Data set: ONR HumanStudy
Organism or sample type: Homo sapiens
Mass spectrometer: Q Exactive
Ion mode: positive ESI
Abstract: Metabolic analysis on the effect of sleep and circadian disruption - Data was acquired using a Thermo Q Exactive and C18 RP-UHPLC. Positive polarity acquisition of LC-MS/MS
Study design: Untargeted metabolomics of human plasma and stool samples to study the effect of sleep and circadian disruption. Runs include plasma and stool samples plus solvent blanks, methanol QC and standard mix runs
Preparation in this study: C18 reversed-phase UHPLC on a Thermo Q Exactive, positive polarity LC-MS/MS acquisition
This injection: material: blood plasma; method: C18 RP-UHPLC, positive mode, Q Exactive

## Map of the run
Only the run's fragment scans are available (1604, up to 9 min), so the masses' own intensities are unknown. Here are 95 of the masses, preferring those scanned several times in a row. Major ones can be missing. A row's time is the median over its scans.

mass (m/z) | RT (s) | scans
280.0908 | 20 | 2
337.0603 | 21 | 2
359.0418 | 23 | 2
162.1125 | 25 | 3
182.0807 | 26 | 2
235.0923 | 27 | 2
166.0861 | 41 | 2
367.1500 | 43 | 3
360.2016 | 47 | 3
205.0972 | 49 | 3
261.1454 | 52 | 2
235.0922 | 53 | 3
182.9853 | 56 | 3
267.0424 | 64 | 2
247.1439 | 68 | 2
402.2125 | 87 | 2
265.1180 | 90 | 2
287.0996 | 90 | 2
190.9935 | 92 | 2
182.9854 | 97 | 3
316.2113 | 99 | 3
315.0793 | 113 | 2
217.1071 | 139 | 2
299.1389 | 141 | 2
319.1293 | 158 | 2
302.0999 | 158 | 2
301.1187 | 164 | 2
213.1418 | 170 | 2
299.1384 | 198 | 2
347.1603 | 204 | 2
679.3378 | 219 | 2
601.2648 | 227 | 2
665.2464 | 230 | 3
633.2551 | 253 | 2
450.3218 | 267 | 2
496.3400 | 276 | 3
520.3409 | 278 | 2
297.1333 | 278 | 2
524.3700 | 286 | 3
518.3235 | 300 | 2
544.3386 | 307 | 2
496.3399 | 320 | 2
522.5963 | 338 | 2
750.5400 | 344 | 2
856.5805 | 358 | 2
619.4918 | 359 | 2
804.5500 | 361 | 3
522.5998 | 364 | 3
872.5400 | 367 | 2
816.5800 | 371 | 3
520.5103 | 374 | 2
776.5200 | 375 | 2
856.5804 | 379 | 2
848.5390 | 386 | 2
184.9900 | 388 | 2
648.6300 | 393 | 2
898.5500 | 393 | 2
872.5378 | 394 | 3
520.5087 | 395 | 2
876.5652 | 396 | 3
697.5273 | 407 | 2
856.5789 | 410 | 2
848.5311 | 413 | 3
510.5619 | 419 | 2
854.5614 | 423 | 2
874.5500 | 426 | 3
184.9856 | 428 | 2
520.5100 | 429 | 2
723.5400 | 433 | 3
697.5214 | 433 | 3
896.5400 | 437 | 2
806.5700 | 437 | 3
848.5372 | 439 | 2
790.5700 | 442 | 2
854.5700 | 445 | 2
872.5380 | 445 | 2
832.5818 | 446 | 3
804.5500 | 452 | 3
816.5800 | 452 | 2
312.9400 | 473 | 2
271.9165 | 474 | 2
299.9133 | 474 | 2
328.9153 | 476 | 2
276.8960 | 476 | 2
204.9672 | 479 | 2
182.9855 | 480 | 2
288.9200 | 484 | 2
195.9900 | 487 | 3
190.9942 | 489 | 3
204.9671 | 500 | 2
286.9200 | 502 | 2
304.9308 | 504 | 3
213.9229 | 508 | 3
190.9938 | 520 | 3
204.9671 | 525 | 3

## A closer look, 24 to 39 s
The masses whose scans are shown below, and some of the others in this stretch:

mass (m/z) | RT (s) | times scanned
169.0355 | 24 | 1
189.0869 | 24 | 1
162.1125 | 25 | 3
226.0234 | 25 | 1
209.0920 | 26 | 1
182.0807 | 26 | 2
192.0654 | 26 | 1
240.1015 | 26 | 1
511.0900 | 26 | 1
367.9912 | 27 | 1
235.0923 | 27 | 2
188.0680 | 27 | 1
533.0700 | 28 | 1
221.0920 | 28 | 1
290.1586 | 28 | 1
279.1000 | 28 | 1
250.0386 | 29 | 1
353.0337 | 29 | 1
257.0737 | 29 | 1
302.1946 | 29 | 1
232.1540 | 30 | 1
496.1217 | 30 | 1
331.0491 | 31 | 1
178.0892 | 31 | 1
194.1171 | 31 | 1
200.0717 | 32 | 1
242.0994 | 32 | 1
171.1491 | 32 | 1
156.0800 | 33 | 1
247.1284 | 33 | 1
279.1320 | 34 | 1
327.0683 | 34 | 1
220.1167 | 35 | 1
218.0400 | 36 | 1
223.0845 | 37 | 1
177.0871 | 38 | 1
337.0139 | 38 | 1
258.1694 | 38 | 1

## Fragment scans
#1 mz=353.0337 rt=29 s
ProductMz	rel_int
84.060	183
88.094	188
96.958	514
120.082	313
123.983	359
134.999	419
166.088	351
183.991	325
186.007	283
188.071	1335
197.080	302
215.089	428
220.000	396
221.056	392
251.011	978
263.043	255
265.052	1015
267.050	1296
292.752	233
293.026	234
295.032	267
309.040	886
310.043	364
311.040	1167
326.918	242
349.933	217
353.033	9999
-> Likely calcium adduct ion: CaC9H17N2O8S+. Estimated probability 0.52.

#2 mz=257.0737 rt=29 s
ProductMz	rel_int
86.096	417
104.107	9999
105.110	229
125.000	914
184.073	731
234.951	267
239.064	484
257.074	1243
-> Tentatively Ethylenediaminetriacetic acid, O=C(O)CNCCN(CC(=O)O)CC(=O)O (C8H14N2O6, [M+Na]+). Estimated probability 0.63. Class: Carboxylic acids and derivatives. This ion alone may not settle the call.
Peak formulas, by exact mass:
  257.074: precursor
  239.064: C8H12N2NaO5+ (H2O lost)
  104.107: C5H14NO+ (C3NNaO5 lost)
  86.096: C5H12N+ (C3H2NNaO6 lost)

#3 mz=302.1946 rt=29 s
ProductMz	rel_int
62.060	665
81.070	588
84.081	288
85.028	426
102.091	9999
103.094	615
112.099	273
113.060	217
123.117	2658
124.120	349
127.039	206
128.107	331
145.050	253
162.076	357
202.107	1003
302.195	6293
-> [M+H]+ of C15H27NO5; a weak lead is CC1(C)CC(OC(=O)CCC(=O)O)CC(C)(C)N1CCO or something close to it. Estimated probability 0.51.
Peak formulas, by exact mass:
  302.195: precursor
  202.107: C9H16NO4+ (C6H12O lost)
  123.117: C9H15+ (C6H13NO5 lost)
  102.091: C5H12NO+
  85.028: C4H5O2+
  81.070: C6H9+
  62.060: C2H8NO+

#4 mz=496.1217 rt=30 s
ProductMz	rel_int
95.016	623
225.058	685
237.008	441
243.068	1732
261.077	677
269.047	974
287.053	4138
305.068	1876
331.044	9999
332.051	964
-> Reads as metal adduct ion. Estimated probability 0.54.

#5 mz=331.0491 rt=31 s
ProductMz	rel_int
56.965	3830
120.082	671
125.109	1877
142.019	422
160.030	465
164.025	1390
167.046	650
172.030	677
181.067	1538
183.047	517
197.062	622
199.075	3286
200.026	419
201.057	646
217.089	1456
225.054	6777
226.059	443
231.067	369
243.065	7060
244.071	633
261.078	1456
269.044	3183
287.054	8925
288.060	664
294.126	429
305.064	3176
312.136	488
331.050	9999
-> Likely calcium adduct ion: CaC15H15O6+. Estimated probability 0.77.

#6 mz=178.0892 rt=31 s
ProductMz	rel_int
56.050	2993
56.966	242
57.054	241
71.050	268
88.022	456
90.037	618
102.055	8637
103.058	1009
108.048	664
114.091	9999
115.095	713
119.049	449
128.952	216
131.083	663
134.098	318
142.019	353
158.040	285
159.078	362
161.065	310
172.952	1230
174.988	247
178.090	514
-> Best ion formula, uncertain: C7H16NO2S+. Estimated probability 0.69.
Peak formulas, by exact mass:
  178.090: precursor
  114.091: C6H12NO+ (CH4OS lost)
  108.048: C3H10NOS+ (C4H6O lost)
  102.055: C4H8NO2+ (C3H8S lost)
  90.037: C3H8NS+ (C4H8O2 lost)
  88.022: C3H6NS+ (C4H10O2 lost)
  56.050: C3H6N+ (C4H10O2S lost)
Candidates, with the chance of each:
  Methionine ethyl ester, CCOC(=O)C(N)CCSC as [M+H]+: 0.15
  [(3S)-3-amino-3-carboxypropyl]-ethyl-methylsulfanium, CC[S+](C)CCC(N)C(=O)O as [M+H]+: 0.06
  not listed: 0.79

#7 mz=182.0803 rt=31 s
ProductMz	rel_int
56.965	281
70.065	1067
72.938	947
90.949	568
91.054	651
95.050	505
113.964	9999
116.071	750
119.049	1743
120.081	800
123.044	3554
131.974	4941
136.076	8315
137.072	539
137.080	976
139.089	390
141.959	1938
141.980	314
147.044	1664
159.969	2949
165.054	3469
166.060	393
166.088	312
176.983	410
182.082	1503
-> Ion formula C9H12NO3+; adduct and structure open.

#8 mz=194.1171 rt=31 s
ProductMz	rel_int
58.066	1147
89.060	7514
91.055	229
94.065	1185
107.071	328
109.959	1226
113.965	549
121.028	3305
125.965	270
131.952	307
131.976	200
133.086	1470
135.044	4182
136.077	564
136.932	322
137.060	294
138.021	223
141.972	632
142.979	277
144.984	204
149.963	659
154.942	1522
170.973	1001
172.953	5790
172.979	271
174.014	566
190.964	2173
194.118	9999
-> C11H16NO2+; most likely C11H15NO2 as [M+H]+. No structure assigned. Estimated probability 0.82.
Peak formulas, by exact mass:
  194.118: precursor
  135.044: C8H7O2+ (C3H9N lost)
  121.028: C7H5O2+ (C4H11N lost)
  94.065: C6H8N+ (C5H8O2 lost)
  58.066: C3H8N+ (C8H8O2 lost)
Candidates for C11H15NO2 [M+H]+, with the chance of each:
  1,3-Benzodioxolylbutanamine, CCC(N)Cc1ccc2c(c1)OCO2: 0.06
  CNC(C)Cc1cccc(C(=O)O)c1 (in silico): 0.04
  not listed: 0.90

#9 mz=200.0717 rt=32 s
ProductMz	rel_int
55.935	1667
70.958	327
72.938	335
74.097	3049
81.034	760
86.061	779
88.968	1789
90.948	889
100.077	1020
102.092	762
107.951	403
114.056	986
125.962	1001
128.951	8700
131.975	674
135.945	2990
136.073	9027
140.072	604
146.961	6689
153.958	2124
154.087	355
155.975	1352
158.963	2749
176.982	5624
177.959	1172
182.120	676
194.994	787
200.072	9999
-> Likely iron adduct ion: FeC6H16N4+. Estimated probability 0.95.

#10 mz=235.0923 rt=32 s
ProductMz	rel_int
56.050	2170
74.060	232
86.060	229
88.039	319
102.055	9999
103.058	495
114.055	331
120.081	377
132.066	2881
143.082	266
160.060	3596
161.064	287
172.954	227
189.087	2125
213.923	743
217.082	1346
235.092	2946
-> Elutes with scan 2, and the two masses fit one molecule, C8H14N2O6, as [M+Na]+ there and [M+H]+ here. Likely Ethylenediaminetriacetic acid, O=C(O)CNCCN(CC(=O)O)CC(=O)O (C8H14N2O6, [M+H]+). Estimated probability 0.71.
Peak formulas, by exact mass:
  235.092: precursor
  217.082: C8H13N2O5+ (H2O lost)
  189.087: C7H13N2O4+ (CH2O2 lost)
  160.060: C6H10NO4+ from *CCN(CC(=O)O)CC(=O)O
  132.066: C5H10NO3+ (C3H5NO3 lost)
  102.055: C4H8NO2+ from *CCNCC(=O)O
  56.050: C3H6N+ (C5H9NO6 lost)
Candidates for C8H14N2O6 [M+H]+, with the chance of each:
  Ethylenediaminetriacetic acid, O=C(O)CNCCN(CC(=O)O)CC(=O)O: 0.71
  not listed: 0.29

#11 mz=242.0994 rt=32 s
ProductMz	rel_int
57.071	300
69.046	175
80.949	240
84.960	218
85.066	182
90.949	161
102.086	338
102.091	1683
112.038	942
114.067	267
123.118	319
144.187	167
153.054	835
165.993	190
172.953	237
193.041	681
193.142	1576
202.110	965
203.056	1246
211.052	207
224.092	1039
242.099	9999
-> Ion formula C9H17NNaO5+; adduct and structure open. This ion alone may not settle the call.

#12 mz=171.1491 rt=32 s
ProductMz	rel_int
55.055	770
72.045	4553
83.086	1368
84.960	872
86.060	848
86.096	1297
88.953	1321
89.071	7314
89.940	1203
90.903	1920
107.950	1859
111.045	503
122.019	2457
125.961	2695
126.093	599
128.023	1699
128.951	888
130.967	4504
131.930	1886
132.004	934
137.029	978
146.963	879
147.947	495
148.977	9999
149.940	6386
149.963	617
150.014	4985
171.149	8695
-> Ion formula C9H19N2O+; adduct and structure open. A better scan would help confirm this. Some main peaks are unassigned, so the spectrum may be mixed.

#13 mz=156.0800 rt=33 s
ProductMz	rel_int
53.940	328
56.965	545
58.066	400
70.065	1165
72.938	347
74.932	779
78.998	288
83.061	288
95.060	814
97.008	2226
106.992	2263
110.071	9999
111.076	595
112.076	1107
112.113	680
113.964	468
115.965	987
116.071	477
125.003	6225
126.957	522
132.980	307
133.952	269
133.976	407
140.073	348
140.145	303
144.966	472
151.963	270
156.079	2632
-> Best ion formula, uncertain: C11H10N+. Possibly formed in the source.

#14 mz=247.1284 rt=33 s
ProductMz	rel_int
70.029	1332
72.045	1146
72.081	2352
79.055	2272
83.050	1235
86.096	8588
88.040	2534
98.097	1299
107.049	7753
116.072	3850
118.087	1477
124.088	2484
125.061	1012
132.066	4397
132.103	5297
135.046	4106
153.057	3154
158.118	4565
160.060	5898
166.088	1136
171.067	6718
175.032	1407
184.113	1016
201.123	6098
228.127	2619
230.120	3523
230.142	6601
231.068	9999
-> C10H19N2O5+; most likely C10H18N2O5 as [M+H]+. No structure assigned. Estimated probability 0.96.
Peak formulas, by exact mass:
  201.123: C9H17N2O3+ (CH2O2 lost)
  160.060: C6H10NO4+ (C4H9NO lost)
  158.118: C8H16NO2+ (C2H3NO3 lost)
  132.066: C5H10NO3+ (C5H9NO2 lost)
  118.087: C5H12NO2+ (C5H7NO3 lost)
  107.049: C7H7O+
  98.097: C6H12N+ (C4H7NO5 lost)
  88.040: C3H6NO2+ (C7H13NO3 lost)
  86.096: C5H12N+ (C5H7NO5 lost)
  83.050: C5H7O+ (C5H12N2O4 lost)
  79.055: C6H7+ (C4H12N2O5 lost)
  72.081: C4H10N+ (C6H9NO5 lost)
  72.045: C3H6NO+ (C7H13NO4 lost)
  70.029: C3H4NO+ (C7H15NO4 lost)

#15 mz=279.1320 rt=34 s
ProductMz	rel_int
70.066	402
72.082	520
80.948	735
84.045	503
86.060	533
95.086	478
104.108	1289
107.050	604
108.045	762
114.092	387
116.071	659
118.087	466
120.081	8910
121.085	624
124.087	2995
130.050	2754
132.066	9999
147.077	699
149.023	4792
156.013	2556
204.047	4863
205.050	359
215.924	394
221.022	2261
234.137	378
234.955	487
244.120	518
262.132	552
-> [M+H]+ of C14H18N2O4; a weak lead is tyrosyl-proline, NC(Cc1ccc(O)cc1)C(=O)N1CCCC1C(=O)O or something close to it. A better scan would help confirm this. Estimated probability 0.63.
Peak formulas, by exact mass:
  149.023: C8H5O3+ (C6H14N2O lost)
  147.077: C5H11N2O3+ (C9H8O lost)
  132.066: C5H10NO3+ (C9H9NO lost)
  130.050: C5H8NO3+ (C9H11NO lost)
  120.081: C8H10N+ (C6H9NO4 lost)
  118.087: C5H12NO2+ (C9H7NO2 lost)
  116.071: C5H10NO2+ (C9H9NO2 lost)
  108.045: C6H6NO+ (C8H13NO3 lost)
  107.050: C7H7O+ (C7H12N2O3 lost)
  104.108: C5H14NO+ (C9H5NO3 lost)
  95.086: C7H11+ (C7H8N2O4 lost)
  86.060: C4H8NO+ (C10H11NO3 lost)
  84.045: C4H6NO+ (C10H13NO3 lost)
  72.082: C4H10N+
  70.066: C4H8N+
Candidates for C14H18N2O4 [M+H]+, with the chance of each:
  tyrosyl-proline, NC(Cc1ccc(O)cc1)C(=O)N1CCCC1C(=O)O: 0.30
  not listed: 0.70

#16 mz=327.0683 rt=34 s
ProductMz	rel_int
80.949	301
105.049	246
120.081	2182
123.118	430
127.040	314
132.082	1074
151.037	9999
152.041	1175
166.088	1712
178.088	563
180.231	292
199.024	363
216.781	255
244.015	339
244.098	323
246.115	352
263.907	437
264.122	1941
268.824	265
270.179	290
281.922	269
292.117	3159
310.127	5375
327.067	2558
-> Losses from the precursor: C6H8O6 to 151.037. Low-mass fragments fit 120.081 C8H10N+. Commonly read as 120.081 (phenylalanine immonium), though other structures fit.

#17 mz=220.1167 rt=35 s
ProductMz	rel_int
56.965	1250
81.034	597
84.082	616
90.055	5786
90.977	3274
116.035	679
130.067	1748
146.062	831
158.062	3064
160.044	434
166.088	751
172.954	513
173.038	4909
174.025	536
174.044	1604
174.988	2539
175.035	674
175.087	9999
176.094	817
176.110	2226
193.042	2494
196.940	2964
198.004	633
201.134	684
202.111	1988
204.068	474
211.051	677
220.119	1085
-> Ion formula C9H18NO5+; adduct and structure open. Some main peaks are unassigned, so the spectrum may be mixed.

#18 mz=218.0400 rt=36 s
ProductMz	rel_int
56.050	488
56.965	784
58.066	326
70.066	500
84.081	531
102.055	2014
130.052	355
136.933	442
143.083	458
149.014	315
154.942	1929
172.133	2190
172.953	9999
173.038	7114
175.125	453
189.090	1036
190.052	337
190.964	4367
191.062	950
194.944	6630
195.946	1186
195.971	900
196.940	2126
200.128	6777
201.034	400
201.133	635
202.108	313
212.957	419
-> Unassigned.

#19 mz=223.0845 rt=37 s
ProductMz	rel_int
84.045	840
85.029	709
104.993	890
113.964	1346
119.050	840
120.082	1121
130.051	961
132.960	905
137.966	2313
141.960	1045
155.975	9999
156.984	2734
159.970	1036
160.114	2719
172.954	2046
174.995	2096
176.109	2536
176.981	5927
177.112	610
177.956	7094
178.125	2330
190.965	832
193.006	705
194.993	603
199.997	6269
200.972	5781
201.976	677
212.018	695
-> Low-mass fragments fit 85.029 C4H5O2+, 84.045 C4H6NO+.

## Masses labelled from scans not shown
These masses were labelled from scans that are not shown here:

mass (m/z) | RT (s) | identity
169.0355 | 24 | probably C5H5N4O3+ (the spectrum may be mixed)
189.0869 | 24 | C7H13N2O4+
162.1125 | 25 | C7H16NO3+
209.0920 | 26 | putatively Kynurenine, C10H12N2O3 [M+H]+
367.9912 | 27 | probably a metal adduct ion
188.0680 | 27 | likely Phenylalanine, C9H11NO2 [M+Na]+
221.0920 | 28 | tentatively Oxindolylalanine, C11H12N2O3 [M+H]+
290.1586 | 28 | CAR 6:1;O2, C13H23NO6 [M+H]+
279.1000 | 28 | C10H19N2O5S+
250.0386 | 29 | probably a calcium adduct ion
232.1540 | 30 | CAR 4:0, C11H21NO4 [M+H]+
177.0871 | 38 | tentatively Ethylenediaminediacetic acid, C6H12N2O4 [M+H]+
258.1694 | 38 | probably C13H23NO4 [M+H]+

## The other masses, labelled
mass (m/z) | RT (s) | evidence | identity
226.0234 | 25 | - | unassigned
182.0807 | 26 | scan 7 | probably C9H12NO3+
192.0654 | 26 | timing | probably [M+H-NH3]+ of the molecule that gives 209.0920 (putatively Kynurenine)
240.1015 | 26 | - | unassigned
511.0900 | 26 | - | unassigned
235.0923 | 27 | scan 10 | likely Ethylenediaminetriacetic acid, C8H14N2O6 [M+H]+
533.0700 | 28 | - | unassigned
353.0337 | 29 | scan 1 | probably a calcium adduct ion
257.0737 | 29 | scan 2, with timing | probably [M+Na]+ of the molecule that gives 235.0923 (likely Ethylenediaminetriacetic acid)
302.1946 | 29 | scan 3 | tentatively CC1(C)CC(OC(=O)CCC(=O)O)CC(C)(C)N1CCO or an isomer, C15H27NO5 [M+H]+, usually a lab contaminant
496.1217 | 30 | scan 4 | probably a metal adduct ion
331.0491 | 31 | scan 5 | probably a calcium adduct ion
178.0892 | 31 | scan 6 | tentatively C7H16NO2S+
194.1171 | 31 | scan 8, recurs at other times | probably C11H15NO2 [M+H]+ (perhaps background, or a peak's tail)
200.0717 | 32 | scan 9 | probably an iron adduct ion
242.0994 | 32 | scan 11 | probably C9H17NNaO5+
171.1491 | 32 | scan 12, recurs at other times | probably C9H19N2O+ (the spectrum may be mixed) (perhaps background, or a peak's tail)
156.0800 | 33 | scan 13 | tentatively C11H10N+
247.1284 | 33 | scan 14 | probably C10H18N2O5 [M+H]+
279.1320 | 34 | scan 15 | tentatively tyrosyl-proline or an isomer, C14H18N2O4 [M+H]+
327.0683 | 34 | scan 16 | unassigned
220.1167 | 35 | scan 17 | probably C9H18NO5+ (the spectrum may be mixed)
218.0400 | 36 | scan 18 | unassigned
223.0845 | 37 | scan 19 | unassigned
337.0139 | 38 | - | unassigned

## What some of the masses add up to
- At 26 s, 2 masses probably come from one molecule, putatively Kynurenine (C10H12N2O3): 209.0920 [M+H]+ and 192.0654 [M+H-NH3]+.
- At 27 s, 2 masses probably come from one molecule, likely Ethylenediaminetriacetic acid (C8H14N2O6): 235.0923 [M+H]+ and 257.0737 [M+Na]+.